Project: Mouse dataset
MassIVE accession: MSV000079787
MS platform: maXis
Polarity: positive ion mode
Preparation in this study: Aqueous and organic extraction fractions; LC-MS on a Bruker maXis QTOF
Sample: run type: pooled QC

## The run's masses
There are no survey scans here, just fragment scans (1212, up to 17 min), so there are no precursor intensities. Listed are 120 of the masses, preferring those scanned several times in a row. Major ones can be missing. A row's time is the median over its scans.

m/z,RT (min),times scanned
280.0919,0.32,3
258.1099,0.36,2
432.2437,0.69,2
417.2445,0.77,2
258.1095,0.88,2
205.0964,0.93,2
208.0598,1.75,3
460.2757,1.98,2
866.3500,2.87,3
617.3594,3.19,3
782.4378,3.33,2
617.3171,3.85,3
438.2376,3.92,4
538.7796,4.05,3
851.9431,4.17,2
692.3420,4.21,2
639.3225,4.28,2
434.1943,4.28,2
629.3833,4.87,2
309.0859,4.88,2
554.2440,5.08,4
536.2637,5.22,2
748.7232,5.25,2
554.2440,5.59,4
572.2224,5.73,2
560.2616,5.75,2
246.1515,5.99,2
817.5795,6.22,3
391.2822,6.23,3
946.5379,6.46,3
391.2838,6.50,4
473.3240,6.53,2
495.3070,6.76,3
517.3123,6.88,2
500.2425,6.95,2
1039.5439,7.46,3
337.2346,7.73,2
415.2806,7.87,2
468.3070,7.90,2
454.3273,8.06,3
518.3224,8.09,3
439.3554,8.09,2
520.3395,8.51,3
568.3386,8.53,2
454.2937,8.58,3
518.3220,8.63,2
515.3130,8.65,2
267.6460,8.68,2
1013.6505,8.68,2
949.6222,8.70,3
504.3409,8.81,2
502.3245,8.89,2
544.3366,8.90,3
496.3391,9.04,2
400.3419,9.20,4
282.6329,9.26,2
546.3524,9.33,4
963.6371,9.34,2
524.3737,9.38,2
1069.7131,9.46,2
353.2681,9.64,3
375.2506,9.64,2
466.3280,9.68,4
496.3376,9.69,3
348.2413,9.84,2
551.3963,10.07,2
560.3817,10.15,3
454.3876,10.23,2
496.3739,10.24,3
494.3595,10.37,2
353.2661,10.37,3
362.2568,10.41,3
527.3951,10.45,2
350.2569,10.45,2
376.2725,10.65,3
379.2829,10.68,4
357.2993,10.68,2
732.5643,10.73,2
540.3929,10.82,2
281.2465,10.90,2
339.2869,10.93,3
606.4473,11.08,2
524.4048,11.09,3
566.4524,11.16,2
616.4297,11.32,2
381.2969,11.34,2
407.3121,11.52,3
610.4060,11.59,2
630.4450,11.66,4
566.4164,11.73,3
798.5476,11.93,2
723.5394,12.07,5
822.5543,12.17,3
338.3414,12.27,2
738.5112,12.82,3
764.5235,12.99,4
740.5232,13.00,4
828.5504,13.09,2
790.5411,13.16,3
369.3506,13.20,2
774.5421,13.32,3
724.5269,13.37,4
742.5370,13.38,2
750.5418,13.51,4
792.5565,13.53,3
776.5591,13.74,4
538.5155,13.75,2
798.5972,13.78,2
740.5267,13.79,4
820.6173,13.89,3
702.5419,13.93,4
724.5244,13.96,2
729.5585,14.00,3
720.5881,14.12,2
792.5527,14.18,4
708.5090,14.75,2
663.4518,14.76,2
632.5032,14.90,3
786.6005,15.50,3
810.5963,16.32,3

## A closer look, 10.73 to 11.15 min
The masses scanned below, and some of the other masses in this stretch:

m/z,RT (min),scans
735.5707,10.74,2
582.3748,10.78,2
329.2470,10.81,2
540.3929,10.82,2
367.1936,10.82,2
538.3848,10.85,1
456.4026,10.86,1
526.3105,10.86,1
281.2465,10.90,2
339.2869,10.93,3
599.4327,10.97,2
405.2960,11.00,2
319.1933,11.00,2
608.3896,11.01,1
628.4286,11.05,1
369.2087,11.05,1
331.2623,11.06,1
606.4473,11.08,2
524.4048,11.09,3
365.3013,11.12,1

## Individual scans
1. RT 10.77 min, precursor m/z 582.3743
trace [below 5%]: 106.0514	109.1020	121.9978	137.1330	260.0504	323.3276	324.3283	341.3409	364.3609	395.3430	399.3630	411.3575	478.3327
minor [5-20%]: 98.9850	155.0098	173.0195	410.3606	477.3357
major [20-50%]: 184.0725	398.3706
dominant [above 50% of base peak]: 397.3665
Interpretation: Tentatively the lipid LPS 22:0 (C28H56NO9P, [M+H]+).
Peaks: 98.9850: H4O4P+; 155.0098: C3H8O5P+; 173.0195: C3H10O6P+; 397.3665: C25H49O3+ (C3H8NO6P lost); 410.3606: C25H48NO3+ (C3H9O6P lost); 477.3357: C25H50O6P+ (C3H7NO3 lost)

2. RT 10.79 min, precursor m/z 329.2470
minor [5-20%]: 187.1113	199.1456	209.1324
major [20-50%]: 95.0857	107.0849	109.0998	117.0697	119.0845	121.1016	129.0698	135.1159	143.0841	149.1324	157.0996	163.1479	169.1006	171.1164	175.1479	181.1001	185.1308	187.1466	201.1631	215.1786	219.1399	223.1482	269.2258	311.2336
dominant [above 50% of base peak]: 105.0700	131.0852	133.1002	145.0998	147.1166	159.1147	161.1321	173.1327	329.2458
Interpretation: Tentative: FA 22:6 (C22H32O2, [M+H]+).
Peaks: 95.0857: C7H11+; 105.0700: C8H9+; 107.0849: C8H11+; 109.0998: C8H13+; 117.0697: C9H9+; 119.0845: C9H11+; 121.1016: C9H13+; 129.0698: C10H9+; 131.0852: C10H11+ (C12H22O2 lost); 133.1002: C10H13+ (C12H20O2 lost); 135.1159: C10H15+ (C12H18O2 lost); 143.0841: C11H11+ (C11H22O2 lost); 145.0998: C11H13+ (C11H20O2 lost); 147.1166: C11H15+ (C11H18O2 lost); 149.1324: C11H17+ (C11H16O2 lost); 157.0996: C12H13+ (C10H20O2 lost); 161.1321: C12H17+ (C10H16O2 lost); 163.1479: C12H19+ (C10H14O2 lost); 169.1006: C13H13+ (C9H20O2 lost); 171.1164: C13H15+ (C9H18O2 lost); 173.1327: C13H17+ (C9H16O2 lost); 175.1479: C13H19+ (C9H14O2 lost); 185.1308: C14H17+ (C8H16O2 lost); 187.1113: C13H15O+ (C9H18O lost); 187.1466: C14H19+ (C8H14O2 lost); 201.1631: C15H21+ (C7H12O2 lost); 215.1786: C16H23+ (C6H10O2 lost); 269.2258: C20H29+ (C2H4O2 lost); 311.2336: C22H31O+ (H2O lost); 329.2458: C22H33O2+ precursor

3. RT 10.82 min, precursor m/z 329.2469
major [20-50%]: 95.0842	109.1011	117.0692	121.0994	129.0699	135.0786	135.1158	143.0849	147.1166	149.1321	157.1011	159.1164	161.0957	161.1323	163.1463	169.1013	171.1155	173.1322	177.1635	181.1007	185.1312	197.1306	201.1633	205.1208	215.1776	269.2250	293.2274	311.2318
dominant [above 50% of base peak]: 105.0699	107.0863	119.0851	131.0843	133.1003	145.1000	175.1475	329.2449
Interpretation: Tentative: FA 22:6 (C22H32O2, [M+H]+).
Peaks: 95.0842: C7H11+; 105.0699: C8H9+; 107.0863: C8H11+; 109.1011: C8H13+; 117.0692: C9H9+; 119.0851: C9H11+; 129.0699: C10H9+; 131.0843: C10H11+ (C12H22O2 lost); 133.1003: C10H13+ (C12H20O2 lost); 135.1158: C10H15+ (C12H18O2 lost); 143.0849: C11H11+ (C11H22O2 lost); 145.1000: C11H13+ (C11H20O2 lost); 147.1166: C11H15+ (C11H18O2 lost); 149.1321: C11H17+ (C11H16O2 lost); 157.1011: C12H13+ (C10H20O2 lost); 159.1164: C12H15+ (C10H18O2 lost); 161.1323: C12H17+ (C10H16O2 lost); 169.1013: C13H13+ (C9H20O2 lost); 171.1155: C13H15+ (C9H18O2 lost); 173.1322: C13H17+ (C9H16O2 lost); 175.1475: C13H19+ (C9H14O2 lost); 185.1312: C14H17+ (C8H16O2 lost); 201.1633: C15H21+ (C7H12O2 lost); 215.1776: C16H23+ (C6H10O2 lost); 269.2250: C20H29+ (C2H4O2 lost); 293.2274: C22H29+ (2 H2O lost); 329.2449: C22H33O2+ precursor

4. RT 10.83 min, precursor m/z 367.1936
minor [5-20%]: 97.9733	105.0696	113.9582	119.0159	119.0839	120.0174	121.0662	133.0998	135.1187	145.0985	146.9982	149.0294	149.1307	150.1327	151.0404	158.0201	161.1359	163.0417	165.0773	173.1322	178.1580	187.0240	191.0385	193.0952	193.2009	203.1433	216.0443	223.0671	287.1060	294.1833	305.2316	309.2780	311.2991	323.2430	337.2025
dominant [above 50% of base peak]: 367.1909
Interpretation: Ion formula probably C20H31O4S+.

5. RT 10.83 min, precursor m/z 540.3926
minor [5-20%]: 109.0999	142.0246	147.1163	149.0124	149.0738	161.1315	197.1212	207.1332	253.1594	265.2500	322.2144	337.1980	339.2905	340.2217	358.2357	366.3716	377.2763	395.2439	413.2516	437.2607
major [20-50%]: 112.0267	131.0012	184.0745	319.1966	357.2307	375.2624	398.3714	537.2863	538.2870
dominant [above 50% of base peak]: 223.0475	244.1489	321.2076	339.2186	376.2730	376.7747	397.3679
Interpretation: Ion formula probably C27H57NO7P+. What was isolated is the M+2 isotope of that ion.

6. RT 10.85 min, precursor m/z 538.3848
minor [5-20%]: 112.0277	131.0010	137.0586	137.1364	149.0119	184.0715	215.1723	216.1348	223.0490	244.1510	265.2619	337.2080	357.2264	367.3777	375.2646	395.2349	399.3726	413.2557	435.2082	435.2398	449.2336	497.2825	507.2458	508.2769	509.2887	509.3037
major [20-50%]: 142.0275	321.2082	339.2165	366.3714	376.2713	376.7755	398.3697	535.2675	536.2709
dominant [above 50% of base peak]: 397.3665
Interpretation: Ion formula probably C27H57NO7P+. Likely class: Glycerophospholipids.
Peaks: 137.0586: C8H9O2+; 366.3714: C24H48NO+ (C3H9O6P lost); 375.2646: C20H40O4P+ (C7H17NO3 lost); 397.3665: C25H49O3+ (C2H8NO4P lost)

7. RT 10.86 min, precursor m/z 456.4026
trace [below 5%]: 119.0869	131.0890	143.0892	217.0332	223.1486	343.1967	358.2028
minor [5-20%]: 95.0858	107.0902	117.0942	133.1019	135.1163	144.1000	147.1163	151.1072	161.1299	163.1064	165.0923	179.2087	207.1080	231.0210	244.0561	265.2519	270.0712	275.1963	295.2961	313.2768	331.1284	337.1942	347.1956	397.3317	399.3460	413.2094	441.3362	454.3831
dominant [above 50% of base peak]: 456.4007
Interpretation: Ion formula probably C27H54NO4+.

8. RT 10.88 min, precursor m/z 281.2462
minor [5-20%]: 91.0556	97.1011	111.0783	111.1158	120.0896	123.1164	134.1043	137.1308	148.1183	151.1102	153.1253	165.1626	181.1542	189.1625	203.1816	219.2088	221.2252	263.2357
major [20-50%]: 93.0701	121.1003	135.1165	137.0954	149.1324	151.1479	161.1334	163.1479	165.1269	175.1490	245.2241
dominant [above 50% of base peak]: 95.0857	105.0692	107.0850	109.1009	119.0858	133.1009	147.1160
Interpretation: Ion formula C18H33O2+; adduct and structure open. Another ion of the same compound would help confirm this.
Peaks: 93.0701: C7H9+ (C11H24O2 lost); 95.0857: C7H11+ (C11H22O2 lost); 97.1011: C7H13+ (C11H20O2 lost); 105.0692: C8H9+; 107.0850: C8H11+ (C10H22O2 lost); 109.1009: C8H13+ (C10H20O2 lost); 111.1158: C8H15+ (C10H18O2 lost); 119.0858: C9H11+; 121.1003: C9H13+ (C9H20O2 lost); 123.1164: C9H15+ (C9H18O2 lost); 133.1009: C10H13+; 135.1165: C10H15+ (C8H18O2 lost); 137.0954: C9H13O+ (C9H20O lost); 147.1160: C11H15+; 149.1324: C11H17+ (C7H16O2 lost); 151.1102: C10H15O+ (C8H18O lost); 151.1479: C11H19+ (C7H14O2 lost); 163.1479: C12H19+ (C6H14O2 lost); 165.1269: C11H17O+ (C7H16O lost); 165.1626: C12H21+ (C6H12O2 lost); 219.2088: C16H27+ (C2H6O2 lost); 221.2252: C16H29+ (C2H4O2 lost); 245.2241: C18H29+ (2 H2O lost); 263.2357: C18H31O+ (H2O lost)

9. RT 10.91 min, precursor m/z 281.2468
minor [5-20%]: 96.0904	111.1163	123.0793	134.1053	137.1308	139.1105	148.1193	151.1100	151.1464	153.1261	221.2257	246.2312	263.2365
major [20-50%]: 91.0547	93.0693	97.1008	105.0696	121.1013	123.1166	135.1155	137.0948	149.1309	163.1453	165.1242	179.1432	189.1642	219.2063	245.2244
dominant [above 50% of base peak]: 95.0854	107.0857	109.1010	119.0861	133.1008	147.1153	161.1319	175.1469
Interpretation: Ion formula C18H33O2+; adduct and structure open.
Peaks: 91.0547: C7H7+; 93.0693: C7H9+ (C11H24O2 lost); 95.0854: C7H11+ (C11H22O2 lost); 97.1008: C7H13+ (C11H20O2 lost); 105.0696: C8H9+; 107.0857: C8H11+ (C10H22O2 lost); 109.1010: C8H13+ (C10H20O2 lost); 111.1163: C8H15+ (C10H18O2 lost); 119.0861: C9H11+; 121.1013: C9H13+ (C9H20O2 lost); 123.0793: C8H11O+ (C10H22O lost); 123.1166: C9H15+ (C9H18O2 lost); 133.1008: C10H13+; 135.1155: C10H15+ (C8H18O2 lost); 137.0948: C9H13O+ (C9H20O lost); 137.1308: C10H17+ (C8H16O2 lost); 139.1105: C9H15O+ (C9H18O lost); 147.1153: C11H15+; 149.1309: C11H17+ (C7H16O2 lost); 151.1100: C10H15O+ (C8H18O lost); 153.1261: C10H17O+ (C8H16O lost); 179.1432: C12H19O+ (C6H14O lost); 221.2257: C16H29+ (C2H4O2 lost); 245.2244: C18H29+ (2 H2O lost); 263.2365: C18H31O+ (H2O lost)

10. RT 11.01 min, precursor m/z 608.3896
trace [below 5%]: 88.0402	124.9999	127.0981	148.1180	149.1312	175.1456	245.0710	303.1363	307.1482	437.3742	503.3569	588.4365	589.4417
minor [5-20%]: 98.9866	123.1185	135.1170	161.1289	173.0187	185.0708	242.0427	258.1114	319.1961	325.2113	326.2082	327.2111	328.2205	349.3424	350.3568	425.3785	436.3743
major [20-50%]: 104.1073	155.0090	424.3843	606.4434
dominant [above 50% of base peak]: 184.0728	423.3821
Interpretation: Tentatively the lipid LPS 24:1 (C30H58NO9P, [M+H]+).
Peaks: 88.0402: C3H6NO2+; 104.1073: C5H14NO+; 124.9999: C2H6O4P+; 135.1170: C10H15+; 155.0090: C3H8O5P+; 258.1114: C15H16NO3+; 325.2113: C15H34O5P+; 327.2111: C25H27+; 423.3821: C27H51O3+ (C3H8NO6P lost); 436.3743: C27H50NO3+ (C3H9O6P lost); 437.3742: C24H54O4P+ (C6H5NO5 lost)

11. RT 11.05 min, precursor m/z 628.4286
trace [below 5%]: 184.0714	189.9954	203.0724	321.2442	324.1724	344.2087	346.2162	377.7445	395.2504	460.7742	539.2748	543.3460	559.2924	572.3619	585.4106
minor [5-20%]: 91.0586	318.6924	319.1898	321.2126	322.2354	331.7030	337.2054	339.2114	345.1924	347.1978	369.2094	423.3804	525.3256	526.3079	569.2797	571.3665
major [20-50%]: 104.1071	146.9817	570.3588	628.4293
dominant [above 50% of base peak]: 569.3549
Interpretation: Probably LPC 24:1, C32H64NO7P, as [M+Na]+.
Peaks: 104.1071: C5H14NO+; 146.9817: C2H5NaO4P+; 319.1898: C19H27O4+; 347.1978: C17H32O5P+; 569.3549: C29H55NaO7P+ (C3H9N lost); 628.4293: C32H64NNaO7P+ precursor

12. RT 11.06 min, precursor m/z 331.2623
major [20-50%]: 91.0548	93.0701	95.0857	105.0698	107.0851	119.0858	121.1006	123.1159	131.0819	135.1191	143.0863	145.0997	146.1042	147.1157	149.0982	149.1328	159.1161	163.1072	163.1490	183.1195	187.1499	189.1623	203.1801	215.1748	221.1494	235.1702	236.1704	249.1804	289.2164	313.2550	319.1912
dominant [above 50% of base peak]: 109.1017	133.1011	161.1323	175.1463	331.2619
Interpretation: Ion formula C22H35O2+; adduct and structure open. A better scan would help confirm this.
Peaks: 91.0548: C7H7+; 93.0701: C7H9+; 95.0857: C7H11+; 105.0698: C8H9+; 107.0851: C8H11+; 109.1017: C8H13+; 119.0858: C9H11+; 121.1006: C9H13+; 123.1159: C9H15+; 133.1011: C10H13+ (C12H22O2 lost); 145.0997: C11H13+ (C11H22O2 lost); 147.1157: C11H15+ (C11H20O2 lost); 149.1328: C11H17+ (C11H18O2 lost); 159.1161: C12H15+ (C10H20O2 lost); 161.1323: C12H17+ (C10H18O2 lost); 175.1463: C13H19+ (C9H16O2 lost); 189.1623: C14H21+ (C8H14O2 lost); 203.1801: C15H23+ (C7H12O2 lost); 235.1702: C15H23O2+ (C7H12 lost); 289.2164: C19H29O2+ (C3H6 lost); 331.2619: C22H35O2+ precursor

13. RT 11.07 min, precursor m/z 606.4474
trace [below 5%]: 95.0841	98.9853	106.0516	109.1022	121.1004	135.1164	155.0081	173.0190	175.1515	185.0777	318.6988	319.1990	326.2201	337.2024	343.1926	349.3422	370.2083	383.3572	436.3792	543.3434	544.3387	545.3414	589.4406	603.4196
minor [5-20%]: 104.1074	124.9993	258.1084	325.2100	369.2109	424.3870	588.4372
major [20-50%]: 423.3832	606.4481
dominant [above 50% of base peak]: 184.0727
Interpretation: Elutes with scan 11, and together they fit one molecule, C32H64NO7P, as [M+Na]+ there and [M+H]+ here. LPC 24:1, C32H64NO7P, [M+H]+; lysophosphatidylcholine by its class-specific fragments.
Peaks: 104.1074: C5H14NO+; 124.9993: C2H6O4P+; 258.1084: C8H21NO6P+; 423.3832: C27H51O3+ (C5H14NO4P lost); 588.4372: C32H63NO6P+ (H2O lost); 606.4481: C32H65NO7P+ precursor

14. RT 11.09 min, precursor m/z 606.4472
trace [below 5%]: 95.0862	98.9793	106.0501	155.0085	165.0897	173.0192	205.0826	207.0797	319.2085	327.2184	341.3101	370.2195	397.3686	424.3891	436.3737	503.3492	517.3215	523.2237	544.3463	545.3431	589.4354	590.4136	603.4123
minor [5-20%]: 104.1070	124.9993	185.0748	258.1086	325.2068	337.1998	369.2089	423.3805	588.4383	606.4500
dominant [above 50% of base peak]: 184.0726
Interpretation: Appears at about the same time as scan 11, and the two masses fit one molecule, C32H64NO7P, as [M+Na]+ there and [M+H]+ here. Lipid: LPC 24:1 (C32H64NO7P, [M+H]+).
Peaks: 104.1070: C5H14NO+; 124.9993: C2H6O4P+; 173.0192: C3H10O6P+; 258.1086: C8H21NO6P+; 423.3805: C27H51O3+ (C5H14NO4P lost); 588.4383: C32H63NO6P+ (H2O lost); 606.4500: C32H65NO7P+ precursor

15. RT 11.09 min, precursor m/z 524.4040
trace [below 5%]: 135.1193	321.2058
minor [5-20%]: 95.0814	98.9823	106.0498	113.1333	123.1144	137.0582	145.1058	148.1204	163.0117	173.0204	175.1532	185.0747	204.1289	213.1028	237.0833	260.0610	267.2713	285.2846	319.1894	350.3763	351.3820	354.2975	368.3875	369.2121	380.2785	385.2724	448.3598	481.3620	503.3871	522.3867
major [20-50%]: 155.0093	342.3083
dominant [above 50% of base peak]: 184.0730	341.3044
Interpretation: Ion formula C27H59NO6P+; adduct and structure open. A better scan would help confirm this.
Peaks: 106.0498: C3H8NO3+; 137.0582: C8H9O2+; 155.0093: C3H8O5P+; 173.0204: C3H10O6P+; 341.3044: C21H41O3+; 350.3763: C24H48N+; 368.3875: C24H50NO+ (C3H9O5P lost); 385.2724: C18H42O6P+ (C9H17N lost); 481.3620: C25H54O6P+ (C2H5N lost)
Chance of each structure for C27H58NO6P [M+H]+: 0.29 Edelfosine, CCCCCCCCCCCCCCCCCCOCC(COP(=O)([O-])OCC[N+](C)(C)C)OC; 0.71 other

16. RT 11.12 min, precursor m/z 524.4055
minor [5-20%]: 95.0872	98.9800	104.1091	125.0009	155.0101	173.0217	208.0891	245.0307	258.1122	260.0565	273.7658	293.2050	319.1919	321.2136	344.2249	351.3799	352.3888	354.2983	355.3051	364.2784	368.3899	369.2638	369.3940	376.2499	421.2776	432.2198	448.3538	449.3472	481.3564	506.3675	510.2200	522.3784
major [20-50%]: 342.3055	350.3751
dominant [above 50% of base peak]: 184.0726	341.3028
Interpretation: Ion formula C27H59NO6P+; adduct and structure open. Likely class: Glycerophospholipids.
Peaks: 155.0101: C3H8O5P+; 341.3028: C21H41O3+; 350.3751: C24H48N+; 368.3899: C24H50NO+ (C3H9O5P lost); 448.3538: C24H51NO4P+ (C3H8O2 lost)
Chance of each structure for C27H58NO6P [M+H]+: 0.35 Edelfosine, CCCCCCCCCCCCCCCCCCOCC(COP(=O)([O-])OCC[N+](C)(C)C)OC; 0.65 other

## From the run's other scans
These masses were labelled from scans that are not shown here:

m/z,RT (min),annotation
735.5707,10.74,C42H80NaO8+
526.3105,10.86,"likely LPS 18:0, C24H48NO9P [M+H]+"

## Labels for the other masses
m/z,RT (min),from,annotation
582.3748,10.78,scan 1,"tentatively LPS 22:0, C28H56NO9P [M+H]+"
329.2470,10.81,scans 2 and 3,"tentatively FA 22:6 or an isomer, C22H32O2 [M+H]+"
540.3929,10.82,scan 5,perhaps an isotope peak of C27H57NO7P+
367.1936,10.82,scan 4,tentatively C20H31O4S+
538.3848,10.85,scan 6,tentatively C27H57NO7P+
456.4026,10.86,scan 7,tentatively C27H54NO4+
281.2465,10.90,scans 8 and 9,probably C18H33O2+
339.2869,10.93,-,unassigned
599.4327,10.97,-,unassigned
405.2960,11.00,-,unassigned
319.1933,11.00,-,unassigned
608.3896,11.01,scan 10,"tentatively LPS 24:1, C30H58NO9P [M+H]+"
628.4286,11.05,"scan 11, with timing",probably [M+Na]+ of the molecule that gives 606.4473 (LPC 24:1)
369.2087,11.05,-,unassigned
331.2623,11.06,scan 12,probably C22H35O2+
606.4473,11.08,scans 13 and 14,"LPC 24:1, C32H64NO7P [M+H]+"
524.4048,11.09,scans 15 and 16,probably C27H59NO6P+
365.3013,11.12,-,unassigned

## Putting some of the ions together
- At 11.08 min, 2 masses probably come from one molecule, LPC 24:1 (C32H64NO7P): 606.4473 [M+H]+ and 628.4286 [M+Na]+.